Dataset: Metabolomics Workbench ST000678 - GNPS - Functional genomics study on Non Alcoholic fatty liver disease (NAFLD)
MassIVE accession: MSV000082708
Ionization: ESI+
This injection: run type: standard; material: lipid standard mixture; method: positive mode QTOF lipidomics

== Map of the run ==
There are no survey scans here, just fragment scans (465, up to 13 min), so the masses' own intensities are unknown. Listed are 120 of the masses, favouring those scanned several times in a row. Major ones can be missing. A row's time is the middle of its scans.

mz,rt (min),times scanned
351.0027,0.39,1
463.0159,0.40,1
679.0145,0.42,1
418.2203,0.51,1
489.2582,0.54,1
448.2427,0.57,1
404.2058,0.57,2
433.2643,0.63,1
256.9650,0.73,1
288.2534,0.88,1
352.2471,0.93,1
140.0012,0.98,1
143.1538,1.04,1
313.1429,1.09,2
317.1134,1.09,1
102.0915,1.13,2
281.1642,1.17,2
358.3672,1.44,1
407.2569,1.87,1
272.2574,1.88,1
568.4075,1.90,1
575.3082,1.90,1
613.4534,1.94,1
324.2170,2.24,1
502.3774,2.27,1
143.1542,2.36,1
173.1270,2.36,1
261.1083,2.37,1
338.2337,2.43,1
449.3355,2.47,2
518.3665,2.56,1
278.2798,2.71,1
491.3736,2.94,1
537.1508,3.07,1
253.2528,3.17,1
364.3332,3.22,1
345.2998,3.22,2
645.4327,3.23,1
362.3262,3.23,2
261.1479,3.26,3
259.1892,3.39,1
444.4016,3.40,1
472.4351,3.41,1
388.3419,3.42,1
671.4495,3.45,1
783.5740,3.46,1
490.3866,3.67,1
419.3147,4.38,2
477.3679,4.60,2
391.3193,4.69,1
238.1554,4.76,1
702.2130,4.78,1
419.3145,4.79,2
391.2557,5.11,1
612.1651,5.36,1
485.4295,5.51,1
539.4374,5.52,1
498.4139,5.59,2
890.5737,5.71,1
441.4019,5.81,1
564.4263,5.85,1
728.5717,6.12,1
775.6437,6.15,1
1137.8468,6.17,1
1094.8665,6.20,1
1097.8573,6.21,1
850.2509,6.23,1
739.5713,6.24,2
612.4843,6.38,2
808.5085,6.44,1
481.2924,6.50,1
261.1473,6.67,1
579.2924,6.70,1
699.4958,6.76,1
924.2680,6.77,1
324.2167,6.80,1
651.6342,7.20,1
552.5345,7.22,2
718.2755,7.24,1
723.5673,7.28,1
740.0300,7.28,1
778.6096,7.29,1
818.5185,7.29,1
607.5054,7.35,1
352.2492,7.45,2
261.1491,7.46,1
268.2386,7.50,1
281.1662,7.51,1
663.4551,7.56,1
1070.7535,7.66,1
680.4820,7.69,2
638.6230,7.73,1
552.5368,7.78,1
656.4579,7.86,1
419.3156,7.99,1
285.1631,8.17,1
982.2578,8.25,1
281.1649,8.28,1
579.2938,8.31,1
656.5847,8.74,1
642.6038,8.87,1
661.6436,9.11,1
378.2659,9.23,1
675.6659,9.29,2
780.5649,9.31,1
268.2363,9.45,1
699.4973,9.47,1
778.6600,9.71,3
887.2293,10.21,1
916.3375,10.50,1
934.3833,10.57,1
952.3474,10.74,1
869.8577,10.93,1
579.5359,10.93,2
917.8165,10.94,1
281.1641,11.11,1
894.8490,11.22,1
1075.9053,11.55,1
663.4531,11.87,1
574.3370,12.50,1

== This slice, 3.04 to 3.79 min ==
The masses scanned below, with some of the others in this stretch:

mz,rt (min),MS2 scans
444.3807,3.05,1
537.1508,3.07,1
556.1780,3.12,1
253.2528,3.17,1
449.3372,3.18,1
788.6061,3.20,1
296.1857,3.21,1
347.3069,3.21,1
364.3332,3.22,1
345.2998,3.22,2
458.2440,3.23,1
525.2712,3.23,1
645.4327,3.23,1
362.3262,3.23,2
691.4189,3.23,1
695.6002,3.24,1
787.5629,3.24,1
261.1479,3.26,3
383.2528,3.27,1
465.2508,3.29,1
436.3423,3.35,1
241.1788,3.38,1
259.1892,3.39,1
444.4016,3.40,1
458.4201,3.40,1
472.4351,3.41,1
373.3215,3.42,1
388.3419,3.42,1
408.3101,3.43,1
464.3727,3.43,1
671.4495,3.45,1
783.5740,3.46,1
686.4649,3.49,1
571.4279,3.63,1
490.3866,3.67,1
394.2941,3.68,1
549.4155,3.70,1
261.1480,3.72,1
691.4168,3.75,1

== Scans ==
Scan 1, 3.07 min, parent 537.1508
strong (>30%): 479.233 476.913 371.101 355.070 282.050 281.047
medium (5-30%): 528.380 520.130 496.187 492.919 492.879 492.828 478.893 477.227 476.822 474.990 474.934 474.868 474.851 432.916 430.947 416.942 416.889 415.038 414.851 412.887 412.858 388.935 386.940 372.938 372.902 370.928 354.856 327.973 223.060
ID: Likely siloxane background ion. This scan alone may not settle the call.

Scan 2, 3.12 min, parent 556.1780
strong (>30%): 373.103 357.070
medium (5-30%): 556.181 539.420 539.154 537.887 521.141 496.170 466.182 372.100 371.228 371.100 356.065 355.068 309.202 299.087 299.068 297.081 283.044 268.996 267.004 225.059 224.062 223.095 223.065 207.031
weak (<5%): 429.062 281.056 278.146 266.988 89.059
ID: Neutral losses: NH3 to 539.154, H2O + NH3 to 521.141.

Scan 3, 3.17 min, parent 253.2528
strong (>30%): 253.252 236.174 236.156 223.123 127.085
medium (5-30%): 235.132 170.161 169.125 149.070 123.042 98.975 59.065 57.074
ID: Tentative composition C17H33O+. May be an in-source fragment.

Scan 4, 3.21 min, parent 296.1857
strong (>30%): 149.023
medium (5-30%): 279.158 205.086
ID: [M+NH4]+ of C16H22O4; probably Dibutyl phthalate, CCCCOC(=O)c1ccccc1C(=O)OCCCC or a near isomer. Likely class: Benzene and substituted derivatives.
Assigned peaks: 279.158 C16H23O4+ | 149.023 C8H5O3+
Possible structures for C16H22O4 [M+NH4]+ (probability): Dibutyl phthalate, CCCCOC(=O)c1ccccc1C(=O)OCCCC 0.45 | Diisobutyl phthalate, CC(C)COC(=O)c1ccccc1C(=O)OCC(C)C 0.03 | none of these 0.52

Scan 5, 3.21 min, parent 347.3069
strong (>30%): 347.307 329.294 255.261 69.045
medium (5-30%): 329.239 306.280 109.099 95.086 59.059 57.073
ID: Tentative composition C20H41O4+. What was isolated is the M+2 isotope of that ion.

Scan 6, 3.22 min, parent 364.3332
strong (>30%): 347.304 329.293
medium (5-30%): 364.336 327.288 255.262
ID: Tentative composition C20H44NO4+. What was isolated is the M+2 isotope of that ion.

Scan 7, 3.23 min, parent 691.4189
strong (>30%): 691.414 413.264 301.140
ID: Tentative composition C40H60NaO8+. This scan alone may not settle the call.
Assigned peaks: 691.414 precursor | 413.264 C24H38NaO4+ | 301.140 C16H22NaO4+

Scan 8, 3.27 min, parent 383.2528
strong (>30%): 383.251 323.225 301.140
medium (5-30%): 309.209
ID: Tentative composition C20H40KO4+. This ion alone may not settle the call.

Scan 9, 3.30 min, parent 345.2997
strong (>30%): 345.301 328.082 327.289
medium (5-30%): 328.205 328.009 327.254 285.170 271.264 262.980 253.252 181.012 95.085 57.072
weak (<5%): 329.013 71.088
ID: Tentatively the lipid MG 17:0 (C20H40O4, [M+H]+).
Assigned peaks: 345.301 precursor | 327.289 C20H39O3+ | 271.264 C17H35O2+ | 253.252 C17H33O+ | 95.085 C7H11+

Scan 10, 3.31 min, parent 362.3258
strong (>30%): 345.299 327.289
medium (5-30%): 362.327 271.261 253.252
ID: Comes out with scan 9, and the two masses fit one molecule, C20H40O4, as [M+H]+ there and [M+NH4]+ here. Likely the lipid MG 17:0 (C20H40O4, [M+NH4]+).
Assigned peaks: 362.327 precursor | 345.299 C20H41O4+ | 327.289 C20H39O3+ | 271.261 C17H35O2+ | 253.252 C17H33O+

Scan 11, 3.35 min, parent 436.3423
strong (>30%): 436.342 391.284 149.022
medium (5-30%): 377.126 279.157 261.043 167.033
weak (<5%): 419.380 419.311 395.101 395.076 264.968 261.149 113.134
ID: Tentative composition C26H46NO4+. This spectrum alone may not be enough to confirm it.
Assigned peaks: 436.342 precursor | 391.284 C24H39O4+ | 279.157 C16H23O4+ | 167.033 C8H7O4+ | 149.022 C8H5O3+

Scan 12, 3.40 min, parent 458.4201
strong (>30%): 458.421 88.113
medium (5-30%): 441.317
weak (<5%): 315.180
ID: Fragments with one fitting formula: 88.113 C5H14N+. Formula candidates: C27H56NO4+, score 0.60.

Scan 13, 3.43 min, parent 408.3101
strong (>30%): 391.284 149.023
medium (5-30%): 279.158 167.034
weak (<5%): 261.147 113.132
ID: C24H42NO4+; most likely C24H38O4 as [M+NH4]+. No structure assigned. Likely class: Benzene and substituted derivatives.
Assigned peaks: 391.284 C24H39O4+ | 279.158 C16H23O4+ | 167.034 C8H7O4+ | 149.023 C8H5O3+ | 113.132 C8H17+

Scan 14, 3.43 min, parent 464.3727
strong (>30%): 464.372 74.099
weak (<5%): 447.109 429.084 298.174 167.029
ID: Tentative composition C28H50NO4+. This scan alone may not settle the call.

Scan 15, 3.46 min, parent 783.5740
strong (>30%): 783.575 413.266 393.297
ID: C46H80NaO8+; most likely C46H80O8 as [M+Na]+. No structure assigned.
Possible structures for C46H80O8 [M+Na]+ (probability): CC(CCC(=O)O)C1CCC2C3C(O)CC4CC(OC(=O)CCCCCCCCCCCCCCCCCCCCC(=O)O)CCC4(C)C3CC(O)C12C (in silico) 0.13 | none of these 0.87

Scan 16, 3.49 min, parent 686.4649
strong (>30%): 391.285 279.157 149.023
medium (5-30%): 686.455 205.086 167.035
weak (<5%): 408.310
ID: Tentative composition C40H64NO8+. This ion alone may not settle the call.
Assigned peaks: 686.455 precursor | 408.310 C24H42NO4+ | 391.285 C24H39O4+ | 279.157 C16H23O4+ | 205.086 C12H13O3+ | 167.035 C8H7O4+ | 149.023 C8H5O3+

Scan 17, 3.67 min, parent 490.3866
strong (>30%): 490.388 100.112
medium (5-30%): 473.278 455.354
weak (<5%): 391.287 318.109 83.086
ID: C30H52NO4+; most likely C30H51NO4 as [M+H]+. No structure assigned.
Assigned peaks: 490.388 precursor | 455.354 C30H47O3+ | 100.112 C6H14N+ | 83.086 C6H11+

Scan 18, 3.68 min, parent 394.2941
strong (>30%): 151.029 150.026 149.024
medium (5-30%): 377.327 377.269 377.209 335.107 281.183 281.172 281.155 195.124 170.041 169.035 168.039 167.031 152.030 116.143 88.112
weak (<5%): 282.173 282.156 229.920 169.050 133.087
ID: Fragments with one fitting formula: 168.039 C6H6N3O3+, 116.143 C7H18N+, 88.112 C5H14N+.

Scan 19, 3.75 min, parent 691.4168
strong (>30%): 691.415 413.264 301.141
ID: Tentative composition C40H60NaO8+. This scan alone may not settle the call.
Assigned peaks: 691.415 precursor | 413.264 C24H38NaO4+

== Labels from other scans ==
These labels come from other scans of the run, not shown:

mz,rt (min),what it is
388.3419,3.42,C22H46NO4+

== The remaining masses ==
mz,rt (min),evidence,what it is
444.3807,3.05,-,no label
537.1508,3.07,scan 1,probably a siloxane background ion
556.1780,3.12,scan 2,no label
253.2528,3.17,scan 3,tentatively C17H33O+
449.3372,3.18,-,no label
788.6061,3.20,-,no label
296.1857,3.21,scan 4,"likely Dibutyl phthalate or an isomer, C16H22O4 [M+NH4]+, usually a lab contaminant"
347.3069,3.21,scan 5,perhaps an isotope peak of C20H41O4+
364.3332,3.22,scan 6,perhaps an isotope peak of C20H44NO4+
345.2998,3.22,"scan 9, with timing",probably [M+H]+ of the molecule that gives 362.3262 (likely MG 17:0)
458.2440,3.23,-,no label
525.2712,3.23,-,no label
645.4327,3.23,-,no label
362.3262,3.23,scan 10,"likely MG 17:0, C20H40O4 [M+NH4]+"
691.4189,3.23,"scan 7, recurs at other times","tentatively C40H60NaO8+ (perhaps background, or a peak's tail)"
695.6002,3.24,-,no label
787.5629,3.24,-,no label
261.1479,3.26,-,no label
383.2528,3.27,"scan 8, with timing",probably [M+K]+ of the molecule that gives 362.3262 (likely MG 17:0)
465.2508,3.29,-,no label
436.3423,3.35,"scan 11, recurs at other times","tentatively C26H46NO4+ (perhaps background, or a peak's tail)"
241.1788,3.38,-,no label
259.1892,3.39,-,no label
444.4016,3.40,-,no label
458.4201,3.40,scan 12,no label
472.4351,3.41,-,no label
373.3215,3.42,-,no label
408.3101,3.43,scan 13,probably C24H38O4 [M+NH4]+
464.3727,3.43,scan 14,tentatively C28H50NO4+
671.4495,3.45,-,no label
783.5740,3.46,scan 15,probably C46H80O8 [M+Na]+
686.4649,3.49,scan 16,tentatively C40H64NO8+
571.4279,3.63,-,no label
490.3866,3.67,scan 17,probably C30H51NO4 [M+H]+
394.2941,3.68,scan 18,no label
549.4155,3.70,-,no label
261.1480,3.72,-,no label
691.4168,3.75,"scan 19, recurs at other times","tentatively C40H60NaO8+ (perhaps background, or a peak's tail)"

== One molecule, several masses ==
- At 3.23 min, 3 masses probably come from one molecule, likely MG 17:0 (C20H40O4): 362.3262 [M+NH4]+, 345.2998 [M+H]+ and 383.2528 [M+K]+.